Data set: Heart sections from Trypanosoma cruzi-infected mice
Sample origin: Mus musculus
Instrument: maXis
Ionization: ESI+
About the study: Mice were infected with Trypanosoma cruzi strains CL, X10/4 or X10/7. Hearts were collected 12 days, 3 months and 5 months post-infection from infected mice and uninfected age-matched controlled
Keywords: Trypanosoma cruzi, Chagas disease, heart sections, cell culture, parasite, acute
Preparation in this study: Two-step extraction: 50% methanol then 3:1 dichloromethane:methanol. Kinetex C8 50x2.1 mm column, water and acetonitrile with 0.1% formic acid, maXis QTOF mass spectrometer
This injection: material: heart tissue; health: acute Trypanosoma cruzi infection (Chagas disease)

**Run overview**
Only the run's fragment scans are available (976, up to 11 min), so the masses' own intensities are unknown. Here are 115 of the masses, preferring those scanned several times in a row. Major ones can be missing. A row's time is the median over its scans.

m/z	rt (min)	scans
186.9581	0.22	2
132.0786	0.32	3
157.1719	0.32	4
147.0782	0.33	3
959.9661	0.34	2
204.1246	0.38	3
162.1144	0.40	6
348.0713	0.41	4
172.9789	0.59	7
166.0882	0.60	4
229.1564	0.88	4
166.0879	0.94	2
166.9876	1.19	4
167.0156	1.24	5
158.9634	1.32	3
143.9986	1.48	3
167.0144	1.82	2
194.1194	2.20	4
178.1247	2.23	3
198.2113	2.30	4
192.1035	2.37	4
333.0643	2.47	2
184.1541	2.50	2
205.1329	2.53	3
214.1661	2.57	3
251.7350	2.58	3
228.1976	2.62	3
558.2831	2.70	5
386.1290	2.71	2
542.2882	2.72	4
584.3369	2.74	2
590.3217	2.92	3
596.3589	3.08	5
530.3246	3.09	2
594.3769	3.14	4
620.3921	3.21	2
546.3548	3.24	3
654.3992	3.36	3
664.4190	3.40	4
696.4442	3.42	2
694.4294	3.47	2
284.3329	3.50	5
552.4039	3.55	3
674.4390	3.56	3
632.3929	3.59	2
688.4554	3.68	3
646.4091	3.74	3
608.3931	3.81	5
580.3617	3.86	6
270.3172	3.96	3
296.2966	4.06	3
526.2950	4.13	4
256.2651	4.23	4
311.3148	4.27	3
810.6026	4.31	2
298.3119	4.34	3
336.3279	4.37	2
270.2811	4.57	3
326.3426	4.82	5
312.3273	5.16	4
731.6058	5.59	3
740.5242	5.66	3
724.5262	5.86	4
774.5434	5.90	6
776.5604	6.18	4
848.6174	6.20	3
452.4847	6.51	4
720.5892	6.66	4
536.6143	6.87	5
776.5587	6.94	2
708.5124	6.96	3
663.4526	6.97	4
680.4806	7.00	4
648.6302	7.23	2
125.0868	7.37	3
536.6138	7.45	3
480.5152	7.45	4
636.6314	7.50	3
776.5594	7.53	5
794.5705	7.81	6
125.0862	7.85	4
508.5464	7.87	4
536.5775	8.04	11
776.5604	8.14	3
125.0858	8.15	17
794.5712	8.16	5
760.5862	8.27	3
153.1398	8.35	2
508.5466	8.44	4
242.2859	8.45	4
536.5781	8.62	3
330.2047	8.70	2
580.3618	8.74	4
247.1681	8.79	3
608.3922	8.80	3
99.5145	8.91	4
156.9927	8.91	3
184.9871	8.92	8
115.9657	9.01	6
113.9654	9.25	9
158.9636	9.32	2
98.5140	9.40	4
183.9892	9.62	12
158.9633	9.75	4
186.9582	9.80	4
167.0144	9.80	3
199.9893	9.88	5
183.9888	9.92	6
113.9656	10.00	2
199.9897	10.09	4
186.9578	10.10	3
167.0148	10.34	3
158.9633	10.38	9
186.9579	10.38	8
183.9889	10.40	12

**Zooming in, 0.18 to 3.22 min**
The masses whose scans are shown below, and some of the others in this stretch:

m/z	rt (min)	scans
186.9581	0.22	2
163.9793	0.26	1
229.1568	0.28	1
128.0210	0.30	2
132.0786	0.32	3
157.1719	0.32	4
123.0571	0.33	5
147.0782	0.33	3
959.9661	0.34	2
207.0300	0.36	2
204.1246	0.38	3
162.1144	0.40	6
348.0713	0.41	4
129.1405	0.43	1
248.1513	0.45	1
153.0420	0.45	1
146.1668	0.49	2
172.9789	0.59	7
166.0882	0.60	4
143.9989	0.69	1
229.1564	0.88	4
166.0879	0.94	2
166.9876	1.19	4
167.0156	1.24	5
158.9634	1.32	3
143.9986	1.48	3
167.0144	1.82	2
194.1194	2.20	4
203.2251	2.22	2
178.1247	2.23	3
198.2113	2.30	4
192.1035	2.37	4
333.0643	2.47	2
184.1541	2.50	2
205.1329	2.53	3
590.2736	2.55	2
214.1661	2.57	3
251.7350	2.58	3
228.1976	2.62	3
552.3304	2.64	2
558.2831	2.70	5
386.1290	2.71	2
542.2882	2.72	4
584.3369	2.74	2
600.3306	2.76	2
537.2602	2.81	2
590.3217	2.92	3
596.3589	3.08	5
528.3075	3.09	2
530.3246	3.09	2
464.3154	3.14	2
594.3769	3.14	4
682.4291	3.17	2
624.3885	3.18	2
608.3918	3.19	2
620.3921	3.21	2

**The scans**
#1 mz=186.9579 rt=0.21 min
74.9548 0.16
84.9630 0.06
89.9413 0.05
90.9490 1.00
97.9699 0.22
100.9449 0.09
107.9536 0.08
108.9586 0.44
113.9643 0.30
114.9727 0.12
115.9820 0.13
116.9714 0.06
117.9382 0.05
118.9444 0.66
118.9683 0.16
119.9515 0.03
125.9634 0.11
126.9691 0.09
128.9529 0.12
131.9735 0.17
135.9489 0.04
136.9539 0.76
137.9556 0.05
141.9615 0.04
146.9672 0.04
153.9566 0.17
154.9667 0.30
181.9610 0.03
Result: Reads as inorganic or metal-containing ion. (p = 0.80)

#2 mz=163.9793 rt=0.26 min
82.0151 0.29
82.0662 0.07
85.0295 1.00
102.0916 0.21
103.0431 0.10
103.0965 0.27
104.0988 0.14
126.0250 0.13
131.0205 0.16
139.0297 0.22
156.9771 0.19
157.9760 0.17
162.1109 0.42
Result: Unassigned.

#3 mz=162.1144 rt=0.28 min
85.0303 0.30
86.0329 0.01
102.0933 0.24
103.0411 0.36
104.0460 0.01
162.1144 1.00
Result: Losses from the precursor: C3H9N to 103.0411, C2H4O2 to 102.0933.

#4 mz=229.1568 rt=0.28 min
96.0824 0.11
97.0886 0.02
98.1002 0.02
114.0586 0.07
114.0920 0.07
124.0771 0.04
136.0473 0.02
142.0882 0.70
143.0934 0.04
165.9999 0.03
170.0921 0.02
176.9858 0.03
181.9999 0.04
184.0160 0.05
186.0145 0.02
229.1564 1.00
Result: Ion formula probably C11H21N2O3+. This scan alone may not settle the call.

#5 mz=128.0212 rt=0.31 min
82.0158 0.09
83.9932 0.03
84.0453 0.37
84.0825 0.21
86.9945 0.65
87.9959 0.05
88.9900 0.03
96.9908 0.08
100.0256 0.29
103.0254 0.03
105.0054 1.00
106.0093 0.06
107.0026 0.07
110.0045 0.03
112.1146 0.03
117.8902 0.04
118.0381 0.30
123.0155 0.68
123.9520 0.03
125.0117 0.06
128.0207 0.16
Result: Losses from the precursor: CO to 100.0256.

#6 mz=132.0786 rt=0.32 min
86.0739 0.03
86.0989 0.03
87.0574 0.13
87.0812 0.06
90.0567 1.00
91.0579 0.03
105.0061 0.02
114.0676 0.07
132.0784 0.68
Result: Losses from the precursor: CH3NO to 87.0574. By mass alone: 87.0812 C5H11O+.

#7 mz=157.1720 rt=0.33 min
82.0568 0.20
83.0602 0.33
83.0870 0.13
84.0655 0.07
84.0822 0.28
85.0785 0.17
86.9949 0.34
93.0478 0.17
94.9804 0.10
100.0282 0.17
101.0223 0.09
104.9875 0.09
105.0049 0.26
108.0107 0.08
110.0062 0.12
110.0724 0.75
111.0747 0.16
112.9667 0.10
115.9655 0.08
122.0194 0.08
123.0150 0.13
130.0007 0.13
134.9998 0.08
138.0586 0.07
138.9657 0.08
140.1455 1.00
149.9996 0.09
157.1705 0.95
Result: Losses from the precursor: NH3 to 140.1455. By mass alone: 84.0822 C5H10N+. Commonly read as 84.0822 (lysine or pipecolate immonium), though other structures fit.

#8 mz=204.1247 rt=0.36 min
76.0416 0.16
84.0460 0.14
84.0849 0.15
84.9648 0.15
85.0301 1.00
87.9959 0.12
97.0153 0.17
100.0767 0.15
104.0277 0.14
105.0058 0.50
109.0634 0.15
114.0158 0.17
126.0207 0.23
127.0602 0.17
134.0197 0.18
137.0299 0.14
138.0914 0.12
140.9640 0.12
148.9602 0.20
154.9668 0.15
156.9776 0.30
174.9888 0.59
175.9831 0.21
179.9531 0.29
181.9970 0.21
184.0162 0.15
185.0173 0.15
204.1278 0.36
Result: Composition C9H18NO4+; not identified further. This scan alone may not settle the call. Some main peaks are unassigned, so the spectrum may be mixed.

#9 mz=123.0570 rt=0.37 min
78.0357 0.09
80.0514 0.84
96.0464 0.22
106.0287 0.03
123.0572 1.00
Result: Losses from the precursor: HCN to 96.0464, HNCO to 80.0514, CH3NO to 78.0357.

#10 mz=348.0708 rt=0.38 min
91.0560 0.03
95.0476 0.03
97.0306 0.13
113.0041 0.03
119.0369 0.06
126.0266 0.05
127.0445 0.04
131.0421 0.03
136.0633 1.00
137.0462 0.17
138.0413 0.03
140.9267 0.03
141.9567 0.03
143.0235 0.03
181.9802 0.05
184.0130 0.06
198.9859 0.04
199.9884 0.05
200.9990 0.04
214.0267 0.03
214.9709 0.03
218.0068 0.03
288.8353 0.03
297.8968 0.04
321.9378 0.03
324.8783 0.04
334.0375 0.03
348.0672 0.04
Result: [M+H]+ of C10H14N5O7P; probably adenosine 5'-monophosphate, Nc1ncnc2c1ncn2C1OC(COP(=O)(O)O)C(O)C1O or a near isomer. (p = 0.89). Class: Purine nucleotides.
Ranked candidates for C10H14N5O7P [M+H]+:
- adenosine 5'-monophosphate, Nc1ncnc2c1ncn2C1OC(COP(=O)(O)O)C(O)C1O 0.26
- 2'-Adenylic acid, Nc1ncnc2c1ncn2C1OC(CO)C(O)C1OP(=O)(O)O 0.15
- Alpha-adenosine monophosphate, Nc1ncnc2ncn(C3OC(COP(=O)(O)O)C(O)C3O)c12 0.14
- N=c1ncn(C2OC(COP(=O)(O)O)C(O)C2O)c2nc[nH]c12 0.08
- 7-(5-O-phosphono-ribofuranosyl)-7H-purin-2-amine, N=c1nc2ncn(C3OC(COP(=O)(O)O)C(O)C3O)c2c[nH]1 0.06
- something else 0.31
Fragment ions:
- m/z 137.0462 C5H5N4O+

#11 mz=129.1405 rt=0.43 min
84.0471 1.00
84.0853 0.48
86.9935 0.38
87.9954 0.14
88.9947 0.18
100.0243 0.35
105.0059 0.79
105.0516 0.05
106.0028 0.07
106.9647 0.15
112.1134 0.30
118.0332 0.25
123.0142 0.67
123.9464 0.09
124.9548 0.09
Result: Losses from the precursor: NH3 to 112.1134. By mass alone: 112.1134 C7H14N+.

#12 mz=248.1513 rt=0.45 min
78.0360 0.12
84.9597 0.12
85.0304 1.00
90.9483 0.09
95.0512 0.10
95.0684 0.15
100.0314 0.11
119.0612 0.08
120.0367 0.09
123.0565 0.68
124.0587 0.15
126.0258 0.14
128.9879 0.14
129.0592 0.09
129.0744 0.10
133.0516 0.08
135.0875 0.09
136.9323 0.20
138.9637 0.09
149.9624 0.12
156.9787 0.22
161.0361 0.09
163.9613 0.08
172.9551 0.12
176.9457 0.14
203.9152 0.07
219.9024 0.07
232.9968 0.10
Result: Ion formula probably C11H22NO5+. This scan alone may not settle the call. Some main peaks are unassigned, so the spectrum may be mixed.

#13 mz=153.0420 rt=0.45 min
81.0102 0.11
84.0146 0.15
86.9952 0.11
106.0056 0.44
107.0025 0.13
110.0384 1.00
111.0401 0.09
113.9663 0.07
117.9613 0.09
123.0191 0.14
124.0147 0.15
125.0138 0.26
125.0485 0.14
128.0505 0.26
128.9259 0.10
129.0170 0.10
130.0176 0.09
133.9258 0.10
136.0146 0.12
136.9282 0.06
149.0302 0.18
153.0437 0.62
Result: Losses from the precursor: NH3 to 136.0146, CO to 125.0485. By mass alone: 123.0191 C5H3N2O2+.

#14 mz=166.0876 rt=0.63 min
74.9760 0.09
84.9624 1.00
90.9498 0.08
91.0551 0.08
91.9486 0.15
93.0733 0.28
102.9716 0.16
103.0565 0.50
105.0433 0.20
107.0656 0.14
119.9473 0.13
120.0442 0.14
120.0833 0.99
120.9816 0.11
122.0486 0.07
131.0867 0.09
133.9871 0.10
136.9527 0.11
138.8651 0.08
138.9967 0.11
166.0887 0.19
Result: Ion formula probably C9H12NO2+. This scan alone may not settle the call. Some main peaks are unassigned, so the spectrum may be mixed.

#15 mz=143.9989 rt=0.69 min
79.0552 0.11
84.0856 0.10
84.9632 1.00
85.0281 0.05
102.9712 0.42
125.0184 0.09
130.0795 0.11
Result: Reads as inorganic or metal-containing ion. (p = 0.80)

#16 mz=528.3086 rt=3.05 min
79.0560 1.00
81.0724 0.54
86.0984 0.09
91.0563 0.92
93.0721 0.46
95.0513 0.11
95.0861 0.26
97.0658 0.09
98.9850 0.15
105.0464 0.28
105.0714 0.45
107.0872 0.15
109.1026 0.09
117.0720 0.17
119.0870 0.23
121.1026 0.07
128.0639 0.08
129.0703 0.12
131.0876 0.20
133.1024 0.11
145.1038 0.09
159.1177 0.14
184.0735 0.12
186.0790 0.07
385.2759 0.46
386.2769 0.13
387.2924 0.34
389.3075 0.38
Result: Composition C27H47NO7P+; not identified further.

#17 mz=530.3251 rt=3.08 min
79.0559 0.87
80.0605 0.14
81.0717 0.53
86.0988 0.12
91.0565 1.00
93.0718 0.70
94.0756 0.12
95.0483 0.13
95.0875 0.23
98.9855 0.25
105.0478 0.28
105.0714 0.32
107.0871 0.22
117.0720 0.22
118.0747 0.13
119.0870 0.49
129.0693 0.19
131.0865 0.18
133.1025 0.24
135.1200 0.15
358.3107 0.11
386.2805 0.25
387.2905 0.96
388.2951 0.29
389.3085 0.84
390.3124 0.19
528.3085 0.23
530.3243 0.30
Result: Composition C27H49NO7P+; not identified further. (p = 0.99). Class: Glycerophospholipids.
Fragment ions:
- m/z 530.3243 C27H49NO7P+ (precursor)
- m/z 389.3085 C25H41O3+
- m/z 387.2905 C25H39O3+
- m/z 386.2805 C21H41NO3P+
- m/z 358.3107 C24H40NO+
- m/z 133.1025 C10H13+
- m/z 131.0865 C10H11+
- m/z 129.0693 C10H9+
- m/z 119.0870 C9H11+
- m/z 105.0714 C8H9+
- m/z 98.9855 H4O4P+

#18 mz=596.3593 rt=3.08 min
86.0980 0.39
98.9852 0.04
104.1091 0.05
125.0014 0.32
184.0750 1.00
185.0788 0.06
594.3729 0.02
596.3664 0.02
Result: Tentatively the lipid PC 20:1;O2 (C28H54NO10P, [M+H]+). This scan alone may not settle the call. (p = 0.76)

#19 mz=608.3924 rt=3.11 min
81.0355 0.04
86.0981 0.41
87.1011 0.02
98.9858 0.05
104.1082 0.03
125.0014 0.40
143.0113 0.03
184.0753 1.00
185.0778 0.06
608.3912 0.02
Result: Composition C30H59NO9P+; not identified further. This scan alone may not settle the call. (p = 0.95).
Fragment ions:
- m/z 608.3912 C30H59NO9P+ (precursor)
- m/z 184.0753 C12H10NO+

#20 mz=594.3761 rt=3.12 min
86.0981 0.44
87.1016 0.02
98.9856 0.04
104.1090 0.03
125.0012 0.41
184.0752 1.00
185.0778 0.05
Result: Probably PC 21:1;O, C29H57NO9P, as [M]+. (p = 0.84).
Fragment ions:
- m/z 98.9856 H4O4P+

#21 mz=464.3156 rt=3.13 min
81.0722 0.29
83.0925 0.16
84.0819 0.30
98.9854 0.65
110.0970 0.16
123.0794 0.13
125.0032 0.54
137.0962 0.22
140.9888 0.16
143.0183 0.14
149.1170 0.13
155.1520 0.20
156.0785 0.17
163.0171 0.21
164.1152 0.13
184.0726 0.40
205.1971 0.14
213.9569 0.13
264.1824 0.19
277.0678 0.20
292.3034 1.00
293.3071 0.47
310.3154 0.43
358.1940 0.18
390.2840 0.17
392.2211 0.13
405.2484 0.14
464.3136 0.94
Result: Composition C23H47NO6P+; not identified further. This scan alone may not settle the call.

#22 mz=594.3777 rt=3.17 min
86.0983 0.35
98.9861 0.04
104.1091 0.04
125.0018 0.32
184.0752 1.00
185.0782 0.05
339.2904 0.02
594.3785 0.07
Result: Probably PC 21:1;O, C29H57NO9P, as [M]+. (p = 0.84)

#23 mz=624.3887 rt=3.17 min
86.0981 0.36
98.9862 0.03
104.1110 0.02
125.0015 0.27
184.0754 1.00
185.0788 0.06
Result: Ion formula probably C30H59NO10P+. Another ion of the same compound would help confirm this. (p = 0.65).
Fragment ions:
- m/z 184.0754 C12H10NO+

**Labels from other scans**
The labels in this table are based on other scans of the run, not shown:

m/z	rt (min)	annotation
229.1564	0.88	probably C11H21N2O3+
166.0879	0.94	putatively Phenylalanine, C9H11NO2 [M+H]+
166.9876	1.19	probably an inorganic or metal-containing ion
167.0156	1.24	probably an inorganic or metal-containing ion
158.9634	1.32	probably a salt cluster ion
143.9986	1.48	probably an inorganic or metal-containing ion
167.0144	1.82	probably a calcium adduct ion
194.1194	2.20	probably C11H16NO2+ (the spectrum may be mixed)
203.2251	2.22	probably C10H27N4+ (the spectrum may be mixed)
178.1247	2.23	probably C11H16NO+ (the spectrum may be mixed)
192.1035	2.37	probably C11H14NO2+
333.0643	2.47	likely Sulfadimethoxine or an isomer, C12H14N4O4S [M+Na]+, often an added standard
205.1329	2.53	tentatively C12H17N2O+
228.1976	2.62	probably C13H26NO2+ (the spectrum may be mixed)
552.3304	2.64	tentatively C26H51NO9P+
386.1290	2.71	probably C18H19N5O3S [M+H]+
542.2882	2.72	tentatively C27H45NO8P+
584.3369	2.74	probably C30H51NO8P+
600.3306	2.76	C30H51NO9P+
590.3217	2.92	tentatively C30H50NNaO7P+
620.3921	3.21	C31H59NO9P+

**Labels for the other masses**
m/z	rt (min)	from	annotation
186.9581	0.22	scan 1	probably an inorganic or metal-containing ion
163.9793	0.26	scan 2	unknown
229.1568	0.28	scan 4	tentatively C11H21N2O3+
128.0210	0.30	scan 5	unknown
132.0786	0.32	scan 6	unknown
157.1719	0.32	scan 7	unknown
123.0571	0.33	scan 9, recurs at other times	unknown (perhaps background, or a peak's tail)
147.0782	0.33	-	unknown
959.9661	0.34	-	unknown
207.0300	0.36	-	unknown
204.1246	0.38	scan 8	probably C9H18NO4+ (the spectrum may be mixed)
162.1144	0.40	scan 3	unknown
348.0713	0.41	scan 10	likely adenosine 5'-monophosphate or an isomer, C10H14N5O7P [M+H]+
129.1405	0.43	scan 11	unknown
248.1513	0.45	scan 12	tentatively C11H22NO5+ (the spectrum may be mixed)
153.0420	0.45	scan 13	unknown
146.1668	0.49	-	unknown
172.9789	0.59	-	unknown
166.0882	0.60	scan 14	tentatively C9H12NO2+ (the spectrum may be mixed)
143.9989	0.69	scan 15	probably an inorganic or metal-containing ion
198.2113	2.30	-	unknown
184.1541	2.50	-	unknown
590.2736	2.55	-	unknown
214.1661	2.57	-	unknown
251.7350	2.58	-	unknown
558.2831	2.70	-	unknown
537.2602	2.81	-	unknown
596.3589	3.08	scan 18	tentatively PC 20:1;O2, C28H54NO10P [M+H]+
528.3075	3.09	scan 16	probably C27H47NO7P+
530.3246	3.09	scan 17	C27H49NO7P+
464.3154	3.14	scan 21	probably C23H47NO6P+
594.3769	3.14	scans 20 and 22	likely PC 21:1;O, C29H57NO9P [M]+
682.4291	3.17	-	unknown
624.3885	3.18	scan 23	tentatively C30H59NO10P+
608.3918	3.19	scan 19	probably C30H59NO9P+